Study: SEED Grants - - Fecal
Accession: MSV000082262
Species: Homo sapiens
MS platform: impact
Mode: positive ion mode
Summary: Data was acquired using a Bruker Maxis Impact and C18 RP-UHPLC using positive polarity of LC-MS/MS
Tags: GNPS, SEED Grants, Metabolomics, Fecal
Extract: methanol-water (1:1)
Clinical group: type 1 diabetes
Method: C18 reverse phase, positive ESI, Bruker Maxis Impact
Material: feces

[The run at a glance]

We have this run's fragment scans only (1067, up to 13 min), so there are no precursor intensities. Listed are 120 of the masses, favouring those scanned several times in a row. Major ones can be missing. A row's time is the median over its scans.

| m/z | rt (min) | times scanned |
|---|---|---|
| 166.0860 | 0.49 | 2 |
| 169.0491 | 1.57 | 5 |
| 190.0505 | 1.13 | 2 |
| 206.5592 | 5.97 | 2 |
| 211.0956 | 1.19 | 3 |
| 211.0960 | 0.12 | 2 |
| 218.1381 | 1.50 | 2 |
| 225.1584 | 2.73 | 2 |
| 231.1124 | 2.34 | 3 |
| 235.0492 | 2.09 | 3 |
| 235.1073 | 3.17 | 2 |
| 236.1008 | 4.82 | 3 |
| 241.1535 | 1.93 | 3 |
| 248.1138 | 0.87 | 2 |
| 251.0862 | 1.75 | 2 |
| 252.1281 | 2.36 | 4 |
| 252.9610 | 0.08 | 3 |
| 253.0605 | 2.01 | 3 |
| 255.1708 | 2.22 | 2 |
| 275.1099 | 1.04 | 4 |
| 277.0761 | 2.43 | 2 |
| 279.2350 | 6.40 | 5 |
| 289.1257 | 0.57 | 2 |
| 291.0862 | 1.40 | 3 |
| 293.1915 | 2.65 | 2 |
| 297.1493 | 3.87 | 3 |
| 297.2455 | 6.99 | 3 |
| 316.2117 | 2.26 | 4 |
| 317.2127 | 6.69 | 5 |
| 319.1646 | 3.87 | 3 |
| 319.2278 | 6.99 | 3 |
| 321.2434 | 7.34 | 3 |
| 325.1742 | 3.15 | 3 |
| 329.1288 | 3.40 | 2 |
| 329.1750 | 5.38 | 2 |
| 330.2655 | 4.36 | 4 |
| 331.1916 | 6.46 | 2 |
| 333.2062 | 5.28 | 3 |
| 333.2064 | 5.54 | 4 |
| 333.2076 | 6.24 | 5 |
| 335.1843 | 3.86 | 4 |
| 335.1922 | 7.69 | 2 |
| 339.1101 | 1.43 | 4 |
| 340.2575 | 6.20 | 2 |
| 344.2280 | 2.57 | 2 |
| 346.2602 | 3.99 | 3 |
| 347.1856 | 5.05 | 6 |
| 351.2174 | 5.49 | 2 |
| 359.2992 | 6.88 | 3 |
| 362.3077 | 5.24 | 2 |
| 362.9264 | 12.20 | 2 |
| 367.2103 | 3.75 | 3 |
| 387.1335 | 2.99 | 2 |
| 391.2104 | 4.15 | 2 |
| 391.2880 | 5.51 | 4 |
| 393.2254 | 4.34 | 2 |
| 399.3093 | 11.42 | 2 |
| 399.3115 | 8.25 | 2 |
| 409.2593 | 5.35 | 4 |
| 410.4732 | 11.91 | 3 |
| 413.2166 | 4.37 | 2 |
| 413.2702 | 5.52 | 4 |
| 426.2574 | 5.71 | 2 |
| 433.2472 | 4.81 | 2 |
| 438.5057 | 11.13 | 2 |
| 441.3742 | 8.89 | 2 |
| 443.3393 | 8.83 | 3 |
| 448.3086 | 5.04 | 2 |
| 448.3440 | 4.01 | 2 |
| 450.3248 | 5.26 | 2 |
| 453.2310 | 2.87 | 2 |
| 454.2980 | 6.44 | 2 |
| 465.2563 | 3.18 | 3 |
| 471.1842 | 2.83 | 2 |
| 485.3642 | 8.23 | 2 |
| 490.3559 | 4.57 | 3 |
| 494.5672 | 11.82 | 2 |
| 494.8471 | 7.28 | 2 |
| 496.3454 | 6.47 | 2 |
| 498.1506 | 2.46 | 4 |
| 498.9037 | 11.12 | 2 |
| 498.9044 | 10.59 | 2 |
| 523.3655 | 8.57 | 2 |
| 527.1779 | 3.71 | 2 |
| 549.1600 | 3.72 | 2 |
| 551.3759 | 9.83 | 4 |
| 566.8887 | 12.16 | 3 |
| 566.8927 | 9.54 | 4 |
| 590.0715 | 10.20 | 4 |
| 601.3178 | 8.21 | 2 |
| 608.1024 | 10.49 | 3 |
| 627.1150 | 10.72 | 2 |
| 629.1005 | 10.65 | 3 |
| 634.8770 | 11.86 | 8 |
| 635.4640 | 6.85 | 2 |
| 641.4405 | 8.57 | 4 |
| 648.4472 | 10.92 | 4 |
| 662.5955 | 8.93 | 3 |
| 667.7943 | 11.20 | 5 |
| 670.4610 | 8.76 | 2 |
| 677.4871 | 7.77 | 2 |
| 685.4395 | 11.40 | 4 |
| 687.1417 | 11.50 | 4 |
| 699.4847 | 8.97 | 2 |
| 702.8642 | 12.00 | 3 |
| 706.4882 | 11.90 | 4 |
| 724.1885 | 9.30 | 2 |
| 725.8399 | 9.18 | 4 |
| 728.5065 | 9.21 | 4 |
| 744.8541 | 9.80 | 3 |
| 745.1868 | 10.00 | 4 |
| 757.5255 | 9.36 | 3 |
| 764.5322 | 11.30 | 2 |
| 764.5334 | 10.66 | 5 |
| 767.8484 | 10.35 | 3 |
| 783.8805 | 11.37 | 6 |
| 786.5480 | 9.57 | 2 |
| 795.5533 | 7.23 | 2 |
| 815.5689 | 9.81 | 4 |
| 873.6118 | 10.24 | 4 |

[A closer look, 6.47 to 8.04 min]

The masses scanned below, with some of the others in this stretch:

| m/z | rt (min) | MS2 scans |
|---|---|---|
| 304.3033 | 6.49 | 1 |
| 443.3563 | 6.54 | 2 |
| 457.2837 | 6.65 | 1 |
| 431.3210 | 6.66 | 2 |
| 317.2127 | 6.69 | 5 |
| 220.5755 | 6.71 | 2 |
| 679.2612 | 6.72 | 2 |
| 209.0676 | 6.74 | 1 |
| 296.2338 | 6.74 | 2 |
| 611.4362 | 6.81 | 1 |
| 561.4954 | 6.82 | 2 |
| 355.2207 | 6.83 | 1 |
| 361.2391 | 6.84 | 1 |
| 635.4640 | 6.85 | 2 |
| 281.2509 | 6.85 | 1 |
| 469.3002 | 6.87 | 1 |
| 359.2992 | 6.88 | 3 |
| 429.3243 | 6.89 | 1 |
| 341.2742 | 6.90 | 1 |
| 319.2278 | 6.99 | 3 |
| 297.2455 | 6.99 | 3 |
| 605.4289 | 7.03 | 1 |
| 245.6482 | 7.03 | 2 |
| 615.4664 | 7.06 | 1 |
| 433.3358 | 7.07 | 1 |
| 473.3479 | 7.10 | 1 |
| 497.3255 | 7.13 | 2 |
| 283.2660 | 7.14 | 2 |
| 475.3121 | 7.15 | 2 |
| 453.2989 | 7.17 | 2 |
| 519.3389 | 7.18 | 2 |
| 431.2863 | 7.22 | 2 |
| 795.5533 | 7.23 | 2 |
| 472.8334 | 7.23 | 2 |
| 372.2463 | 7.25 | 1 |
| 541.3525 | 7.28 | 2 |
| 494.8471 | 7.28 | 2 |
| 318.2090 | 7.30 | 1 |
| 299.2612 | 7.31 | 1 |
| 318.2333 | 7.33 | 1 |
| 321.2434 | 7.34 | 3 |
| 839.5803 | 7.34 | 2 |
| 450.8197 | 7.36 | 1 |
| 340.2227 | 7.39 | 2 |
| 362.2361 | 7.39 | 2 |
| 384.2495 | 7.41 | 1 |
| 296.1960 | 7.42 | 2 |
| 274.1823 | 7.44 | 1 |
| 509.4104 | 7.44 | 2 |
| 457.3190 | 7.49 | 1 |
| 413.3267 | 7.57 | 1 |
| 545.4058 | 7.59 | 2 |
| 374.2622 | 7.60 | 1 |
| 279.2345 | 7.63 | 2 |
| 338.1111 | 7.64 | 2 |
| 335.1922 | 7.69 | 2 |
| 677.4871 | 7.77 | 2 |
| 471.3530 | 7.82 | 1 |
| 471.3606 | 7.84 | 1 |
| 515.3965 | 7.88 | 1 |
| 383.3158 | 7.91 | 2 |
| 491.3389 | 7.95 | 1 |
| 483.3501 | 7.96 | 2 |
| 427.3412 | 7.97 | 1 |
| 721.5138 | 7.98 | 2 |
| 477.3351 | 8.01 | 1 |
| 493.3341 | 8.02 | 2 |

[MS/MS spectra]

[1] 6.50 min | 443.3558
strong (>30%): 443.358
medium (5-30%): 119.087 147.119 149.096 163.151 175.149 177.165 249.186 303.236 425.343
Ion formula C29H47O3+; adduct and structure open. Confidence 0.98.
Annotated peaks: m/z 119.087 C9H11+ | m/z 147.119 C11H15+ | m/z 149.096 C10H13O+ | m/z 175.149 C13H19+ | m/z 177.165 C13H21+ | m/z 249.186 C16H25O2+ | m/z 303.236 C20H31O2+ | m/z 425.343 C29H45O2+ (loss of H2O) | m/z 443.358 C29H47O3+ precursor

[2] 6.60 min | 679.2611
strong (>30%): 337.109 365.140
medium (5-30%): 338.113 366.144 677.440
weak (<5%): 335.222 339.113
Candidate ion formulas, none certain: C26H48O18P+ 0.12.

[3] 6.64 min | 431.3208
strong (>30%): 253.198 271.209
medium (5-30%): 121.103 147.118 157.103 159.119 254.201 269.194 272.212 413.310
Level 3: related to the [M+H]+ ion of diosgenin, CC1CCC2(OC1)OC1CC3C4CC=C5CC(O)CCC5(C)C4CCC3(C)C1C2C, with +O (+15.9949 Da). 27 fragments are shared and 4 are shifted. Likely C27H42O4, observed as [M+H]+. Reads as an extra oxygen (hydroxylated or oxidized form). Treat the relationship as a lead only.
Annotated peaks: m/z 121.103 C9H13+ | m/z 147.118 C11H15+ | m/z 157.103 C12H13+ | m/z 159.119 C12H15+ | m/z 253.198 C19H25+ | m/z 269.194 C19H25O+ | m/z 271.209 C19H27O+

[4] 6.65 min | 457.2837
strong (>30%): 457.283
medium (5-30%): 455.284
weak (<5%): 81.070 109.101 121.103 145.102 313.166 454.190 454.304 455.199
Tentative composition C22H42NaO8+. Another ion of the same compound would help confirm this.

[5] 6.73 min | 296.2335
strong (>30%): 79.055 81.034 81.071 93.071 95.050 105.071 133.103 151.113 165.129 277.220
Candidate ion formulas, none certain: C16H30N3O2+ 0.81. Assuming C16H30N3O2+: fragment formulas: 165.129 C11H17O+, 151.113 C10H15O+, 133.103 C10H13+, 105.071 C8H9+, 95.050 C6H7O+, 93.071 C7H9+, 81.071 C6H9+, 81.034 C5H5O+, 79.055 C6H7+.

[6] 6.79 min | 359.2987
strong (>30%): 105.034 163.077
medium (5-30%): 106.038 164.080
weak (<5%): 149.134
Ion formula C24H39O2+; adduct and structure open. Confidence 0.98.
Annotated peaks: m/z 105.034 C7H5O+ | m/z 163.077 C10H11O2+
Candidates for C24H38O2 [M+H]+, with the chance of each: 0.45 1-Phenyloctadecane-1,3-dione, CCCCCCCCCCCCCCCC(=O)CC(=O)c1ccccc1 | 0.04 [(E)-heptadec-1-enyl] benzoate, CCCCCCCCCCCCCCCC=COC(=O)c1ccccc1 | 0.51 other

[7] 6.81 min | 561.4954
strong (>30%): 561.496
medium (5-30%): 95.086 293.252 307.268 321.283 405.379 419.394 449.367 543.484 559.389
Tentative composition C36H65O4+. Confidence 0.76.
Annotated peaks: m/z 95.086 C7H11+ | m/z 293.252 C19H33O2+ | m/z 321.283 C21H37O2+ | m/z 405.379 C27H49O2+ | m/z 419.394 C28H51O2+ | m/z 449.367 C28H49O4+ | m/z 543.484 C36H63O3+ (loss of H2O) | m/z 561.496 C36H65O4+ precursor

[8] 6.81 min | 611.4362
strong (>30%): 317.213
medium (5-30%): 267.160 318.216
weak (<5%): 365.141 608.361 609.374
Tentative composition C36H60NaO6+. Confidence 0.72.

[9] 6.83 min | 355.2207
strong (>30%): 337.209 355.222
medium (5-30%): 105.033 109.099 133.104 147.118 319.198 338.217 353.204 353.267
Losses from the precursor: H2O to 337.209, 2 H2O to 319.198.

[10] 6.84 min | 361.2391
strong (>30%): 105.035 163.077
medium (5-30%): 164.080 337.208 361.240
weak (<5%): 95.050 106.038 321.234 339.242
Candidate ion formulas, none certain: C20H34NaO4+ 0.13.

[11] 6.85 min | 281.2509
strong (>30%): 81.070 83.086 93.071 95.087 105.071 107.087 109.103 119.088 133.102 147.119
Ion formula C18H33O2+; adduct and structure open. Confidence 1.00. Class: Fatty Acyls.
Annotated peaks: m/z 81.070 C6H9+ | m/z 83.086 C6H11+ | m/z 93.071 C7H9+ | m/z 95.087 C7H11+ | m/z 105.071 C8H9+ | m/z 107.087 C8H11+ | m/z 109.103 C8H13+ | m/z 119.088 C9H11+ | m/z 133.102 C10H13+

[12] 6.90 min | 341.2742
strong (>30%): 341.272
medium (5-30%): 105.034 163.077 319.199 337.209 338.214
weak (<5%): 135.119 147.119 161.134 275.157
Low-mass fragments fit 135.119 C10H15+.

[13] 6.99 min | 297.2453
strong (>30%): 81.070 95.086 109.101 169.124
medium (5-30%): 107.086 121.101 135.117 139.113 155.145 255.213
Ion formula C18H33O3+; adduct and structure open. Confidence 1.00.
Annotated peaks: m/z 81.070 C6H9+ | m/z 95.086 C7H11+ | m/z 107.086 C8H11+ | m/z 109.101 C8H13+ | m/z 121.101 C9H13+ | m/z 135.117 C10H15+ | m/z 139.113 C9H15O+ | m/z 155.145 C10H19O+ | m/z 169.124 C10H17O2+

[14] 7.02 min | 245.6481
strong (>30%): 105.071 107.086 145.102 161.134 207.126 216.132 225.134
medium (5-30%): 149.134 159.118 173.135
No annotation.

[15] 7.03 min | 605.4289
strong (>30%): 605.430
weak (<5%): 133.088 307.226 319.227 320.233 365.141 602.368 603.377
[M+Na]+ of C30H62O10: Polidocanol, CCCCCCCCCCCCOCCOCCOCCOCCOCCOCCOCCOCCOCCO, or an isomer much like it. This scan alone may not settle the call. Confidence 0.91.
Annotated peaks: m/z 133.088 C6H13O3+ | m/z 365.141 C13H26NaO10+ | m/z 605.430 C30H62NaO10+ precursor

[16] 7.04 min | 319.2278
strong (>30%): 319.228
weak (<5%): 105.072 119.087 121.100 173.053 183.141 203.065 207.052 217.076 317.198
Ion formula C18H32NaO3+; adduct and structure open. Another ion of the same compound would help confirm this.

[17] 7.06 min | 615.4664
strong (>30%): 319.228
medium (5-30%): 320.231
Ion formula C36H64NaO6+; adduct and structure open. Another ion of the same compound would help confirm this. Confidence 0.98.

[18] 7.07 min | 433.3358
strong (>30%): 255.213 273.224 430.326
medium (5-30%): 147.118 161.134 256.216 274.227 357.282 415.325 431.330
[M+H]+ of C27H44O4; a weak lead is Barbourgenin, CC1C2C(CC3C4CCC5CC(O)CCC5(C)C4CCC32C)OC12CCC(CO)CO2 or something close to it. Confidence 0.50.
Annotated peaks: m/z 147.118 C11H15+ | m/z 161.134 C12H17+ | m/z 255.213 C19H27+ | m/z 273.224 C19H29O+ | m/z 357.282 C24H37O2+ (loss of C3H8O2) | m/z 415.325 C27H43O3+ (loss of H2O)

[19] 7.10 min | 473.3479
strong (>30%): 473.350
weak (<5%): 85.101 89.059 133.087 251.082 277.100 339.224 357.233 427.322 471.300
Tentative composition C26H49O7+.

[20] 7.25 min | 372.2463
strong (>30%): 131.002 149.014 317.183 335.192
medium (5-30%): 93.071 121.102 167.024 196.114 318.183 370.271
Low-mass fragments fit 121.102 C9H13+.

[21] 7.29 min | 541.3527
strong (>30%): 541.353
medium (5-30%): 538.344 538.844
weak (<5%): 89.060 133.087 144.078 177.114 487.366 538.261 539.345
Low-mass fragments fit 89.060 C4H9O2+. Commonly read as 89.060 (polyethylene glycol unit), though other structures fit.

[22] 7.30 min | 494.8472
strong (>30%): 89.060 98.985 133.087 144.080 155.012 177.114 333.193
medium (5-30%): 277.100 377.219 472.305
Low-mass fragments fit 89.060 C4H9O2+. Commonly read as 89.060 (polyethylene glycol unit), though other structures fit.

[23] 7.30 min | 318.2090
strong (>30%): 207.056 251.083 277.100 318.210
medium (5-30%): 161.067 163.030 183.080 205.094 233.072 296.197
Not annotated.

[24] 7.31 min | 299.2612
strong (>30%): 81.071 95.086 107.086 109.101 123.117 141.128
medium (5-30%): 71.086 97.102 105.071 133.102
[M+H]+ of C18H34O3; best candidate, uncertain: 10-Oxooctadecanoic acid, CCCCCCCCC(=O)CCCCCCCCC(=O)O. Confidence 0.51.
Annotated peaks: m/z 71.086 C5H11+ | m/z 81.071 C6H9+ | m/z 95.086 C7H11+ | m/z 97.102 C7H13+ | m/z 105.071 C8H9+ | m/z 107.086 C8H11+ | m/z 109.101 C8H13+ | m/z 123.117 C9H15+ | m/z 133.102 C10H13+ | m/z 141.128 C9H17O+
Candidates for C18H34O3 [M+H]+, with the chance of each: 0.51 10-Oxooctadecanoic acid, CCCCCCCCC(=O)CCCCCCCCC(=O)O | 0.49 other

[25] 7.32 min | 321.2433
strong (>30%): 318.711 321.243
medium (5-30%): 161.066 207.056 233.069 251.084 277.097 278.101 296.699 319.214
Elutes with scan 24, and the two masses fit one molecule, C18H34O3, as [M+H]+ there and [M+Na]+ here. So this ion is probably C18H34NaO3+.

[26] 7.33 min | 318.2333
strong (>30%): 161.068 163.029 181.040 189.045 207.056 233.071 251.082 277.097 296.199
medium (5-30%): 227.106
Unknown.

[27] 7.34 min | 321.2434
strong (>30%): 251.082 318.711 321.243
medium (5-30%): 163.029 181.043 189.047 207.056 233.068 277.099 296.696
Elutes with scan 24, and the two masses fit one molecule, C18H34O3, as [M+H]+ there and [M+Na]+ here. The ion is then C18H34NaO3+.

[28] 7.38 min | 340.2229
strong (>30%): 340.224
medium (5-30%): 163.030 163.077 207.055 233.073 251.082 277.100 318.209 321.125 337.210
Unassigned.

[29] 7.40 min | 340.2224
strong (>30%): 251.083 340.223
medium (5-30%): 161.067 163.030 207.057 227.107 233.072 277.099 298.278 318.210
Unknown.

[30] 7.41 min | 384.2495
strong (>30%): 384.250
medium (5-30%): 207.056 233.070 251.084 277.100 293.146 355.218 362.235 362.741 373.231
Reads as calcium adduct ion (CaC16H39N3O3Na+). Confidence 0.54.

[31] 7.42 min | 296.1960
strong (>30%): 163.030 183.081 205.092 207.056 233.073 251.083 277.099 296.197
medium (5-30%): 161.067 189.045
Not annotated.

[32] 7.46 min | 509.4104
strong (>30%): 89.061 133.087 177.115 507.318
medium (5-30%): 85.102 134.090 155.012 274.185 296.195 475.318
Tentative composition C27H57O8+. This scan alone may not settle the call.

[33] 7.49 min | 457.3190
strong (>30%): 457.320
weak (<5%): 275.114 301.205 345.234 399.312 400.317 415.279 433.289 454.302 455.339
No annotation.

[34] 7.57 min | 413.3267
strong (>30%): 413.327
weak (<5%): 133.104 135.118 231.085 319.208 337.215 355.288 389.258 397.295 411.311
Low-mass fragments fit 135.118 C10H15+. Candidate ion formulas, none certain: C24H45O5+ 0.15.

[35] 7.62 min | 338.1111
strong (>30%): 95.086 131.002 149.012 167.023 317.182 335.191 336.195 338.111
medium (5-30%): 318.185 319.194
Unknown.

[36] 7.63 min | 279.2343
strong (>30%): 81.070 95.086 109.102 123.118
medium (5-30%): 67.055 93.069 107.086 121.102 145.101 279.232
[M+H]+ of FA 18:3, C18H30O2; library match, given at the level the spectrum supports.
Annotated peaks: m/z 67.055 C5H7+ | m/z 81.070 C6H9+ | m/z 93.069 C7H9+ | m/z 95.086 C7H11+ | m/z 107.086 C8H11+ | m/z 109.102 C8H13+ | m/z 121.102 C9H13+ | m/z 123.118 C9H15+ | m/z 145.101 C11H13+ | m/z 279.232 C18H31O2+ precursor

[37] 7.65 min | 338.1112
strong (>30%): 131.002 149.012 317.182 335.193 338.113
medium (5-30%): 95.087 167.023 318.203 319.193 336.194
Low-mass fragments fit 95.087 C7H11+.

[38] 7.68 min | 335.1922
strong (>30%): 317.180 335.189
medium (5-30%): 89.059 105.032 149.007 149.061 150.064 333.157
Losses from the precursor: H2O to 317.180. Low-mass fragments fit 89.059 C4H9O2+. Commonly read as 89.059 (polyethylene glycol unit), though other structures fit. Candidate ion formulas, none certain: C13H27N4O6+ 0.11.

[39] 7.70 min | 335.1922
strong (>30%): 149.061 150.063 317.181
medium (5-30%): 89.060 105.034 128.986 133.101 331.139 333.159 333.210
Losses from the precursor: H2O to 317.181. Low-mass fragments fit 89.060 C4H9O2+. Commonly read as 89.060 (polyethylene glycol unit), though other structures fit.

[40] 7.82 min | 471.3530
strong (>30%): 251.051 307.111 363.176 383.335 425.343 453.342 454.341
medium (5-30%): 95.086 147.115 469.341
Tentative composition C30H47O4+. Confidence 0.89.
Annotated peaks: m/z 95.086 C7H11+ | m/z 383.335 C27H43O+ (loss of C3H4O3) | m/z 425.343 C29H45O2+ (loss of CH2O2) | m/z 453.342 C30H45O3+ (loss of H2O)
Candidates for C30H46O4 [M+H]+, with the chance of each: 0.12 enoxolone, CC1(C(=O)O)CCC2(C)CCC3(C)C(=CC(=O)C4C5(C)CCC(O)C(C)(C)C5CCC43C)C2C1 | 0.06 Nigranoic acid, C=C(C)C1CCC2C3(C)CCC(C(C)CCC=C(C)C(=O)O)C3(C)CCC23CC13CCC(=O)O | 0.04 Dillenic acid B, CC1(C(=O)O)CCC2(C)CCC3(C)C(=CCC4C5(C)CC(=O)C(O)C(C)(C)C5CCC43C)C2C1 | 0.78 other

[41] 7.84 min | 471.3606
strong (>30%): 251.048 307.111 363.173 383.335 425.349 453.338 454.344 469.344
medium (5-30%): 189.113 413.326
Losses from the precursor: CH2O2 to 425.349.

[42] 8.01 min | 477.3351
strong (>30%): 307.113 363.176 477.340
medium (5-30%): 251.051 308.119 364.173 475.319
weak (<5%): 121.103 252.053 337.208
Low-mass fragments fit 121.103 C9H13+.

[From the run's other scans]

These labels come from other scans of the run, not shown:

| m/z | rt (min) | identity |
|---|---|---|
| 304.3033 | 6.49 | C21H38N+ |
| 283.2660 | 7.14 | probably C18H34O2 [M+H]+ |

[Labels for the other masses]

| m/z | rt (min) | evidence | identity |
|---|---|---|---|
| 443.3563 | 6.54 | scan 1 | C29H47O3+ |
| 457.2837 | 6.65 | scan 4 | tentatively C22H42NaO8+ |
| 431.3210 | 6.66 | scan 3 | probably C27H42O4 [M+H]+ |
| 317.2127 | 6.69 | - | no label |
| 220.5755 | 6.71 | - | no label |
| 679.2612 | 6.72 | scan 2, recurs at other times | no label (perhaps background, or a peak's tail) |
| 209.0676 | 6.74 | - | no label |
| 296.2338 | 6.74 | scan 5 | no label |
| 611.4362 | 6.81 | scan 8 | tentatively C36H60NaO6+ |
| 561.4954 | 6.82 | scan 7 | tentatively C36H65O4+ |
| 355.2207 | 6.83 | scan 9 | no label |
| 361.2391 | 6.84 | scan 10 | no label |
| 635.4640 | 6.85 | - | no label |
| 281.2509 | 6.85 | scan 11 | C18H33O2+ |
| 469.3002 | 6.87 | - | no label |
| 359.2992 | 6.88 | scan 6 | C24H39O2+ |
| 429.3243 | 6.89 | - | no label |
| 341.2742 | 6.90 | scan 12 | no label |
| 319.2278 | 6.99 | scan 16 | probably C18H32NaO3+ |
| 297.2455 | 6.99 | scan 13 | C18H33O3+ |
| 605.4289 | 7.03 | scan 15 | likely Polidocanol or an isomer, C30H62O10 [M+Na]+, usually a lab contaminant |
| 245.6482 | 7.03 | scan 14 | no label |
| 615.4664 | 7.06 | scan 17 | probably C36H64NaO6+ |
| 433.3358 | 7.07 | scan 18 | tentatively Barbourgenin or an isomer, C27H44O4 [M+H]+ |
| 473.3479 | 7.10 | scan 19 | tentatively C26H49O7+ |
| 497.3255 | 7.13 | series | likely an ethoxylated polymer, in a series with steps of C2H4O |
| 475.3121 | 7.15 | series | likely an ethoxylated polymer, in a series with steps of C2H4O |
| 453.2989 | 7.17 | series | likely an ethoxylated polymer, in a series with steps of C2H4O |
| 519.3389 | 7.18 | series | likely an ethoxylated polymer, in a series with steps of C2H4O |
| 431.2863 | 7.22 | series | likely an ethoxylated polymer, in a series with steps of C2H4O |
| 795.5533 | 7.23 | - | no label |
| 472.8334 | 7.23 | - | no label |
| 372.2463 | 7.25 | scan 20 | no label |
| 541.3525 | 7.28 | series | likely an ethoxylated polymer, in a series with steps of C2H4O |
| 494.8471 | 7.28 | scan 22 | no label |
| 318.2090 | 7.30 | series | likely an ethoxylated polymer, in a series with steps of C2H4O |
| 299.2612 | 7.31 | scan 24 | tentatively 10-Oxooctadecanoic acid, C18H34O3 [M+H]+ |
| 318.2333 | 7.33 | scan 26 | no label |
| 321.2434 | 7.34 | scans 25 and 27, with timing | probably [M+Na]+ of the molecule that gives 299.2612 (tentatively 10-Oxooctadecanoic acid) |
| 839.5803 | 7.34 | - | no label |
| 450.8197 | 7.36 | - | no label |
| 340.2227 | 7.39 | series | likely an ethoxylated polymer, in a series with steps of C2H4O |
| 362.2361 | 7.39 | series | likely an ethoxylated polymer, in a series with steps of C2H4O |
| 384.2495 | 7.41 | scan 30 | probably a calcium adduct ion, in a PEG-type series, so probably a contaminant |
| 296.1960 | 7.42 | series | likely an ethoxylated polymer, in a series with steps of C2H4O |
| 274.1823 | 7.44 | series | likely an ethoxylated polymer, in a series with steps of C2H4O |
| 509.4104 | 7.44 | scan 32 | tentatively C27H57O8+ |
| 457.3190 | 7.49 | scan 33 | no label |
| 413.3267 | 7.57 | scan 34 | no label |
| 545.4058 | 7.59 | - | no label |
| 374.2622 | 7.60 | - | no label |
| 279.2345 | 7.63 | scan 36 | putatively FA 18:3, C18H30O2 [M+H]+ |
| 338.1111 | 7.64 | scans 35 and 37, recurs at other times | no label (perhaps background, or a peak's tail) |
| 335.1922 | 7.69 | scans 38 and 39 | no label |
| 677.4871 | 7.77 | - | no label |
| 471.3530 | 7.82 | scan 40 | tentatively C30H47O4+ |
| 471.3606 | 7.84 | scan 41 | no label |
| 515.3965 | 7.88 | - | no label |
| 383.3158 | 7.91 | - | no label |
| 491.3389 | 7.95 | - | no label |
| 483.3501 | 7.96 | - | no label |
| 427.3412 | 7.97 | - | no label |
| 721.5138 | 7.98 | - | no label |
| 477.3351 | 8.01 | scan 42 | no label |
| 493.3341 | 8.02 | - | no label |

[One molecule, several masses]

- At 7.31 min, 2 masses probably come from one molecule, tentatively 10-Oxooctadecanoic acid (C18H34O3): 299.2612 [M+H]+ and 321.2434 [M+Na]+.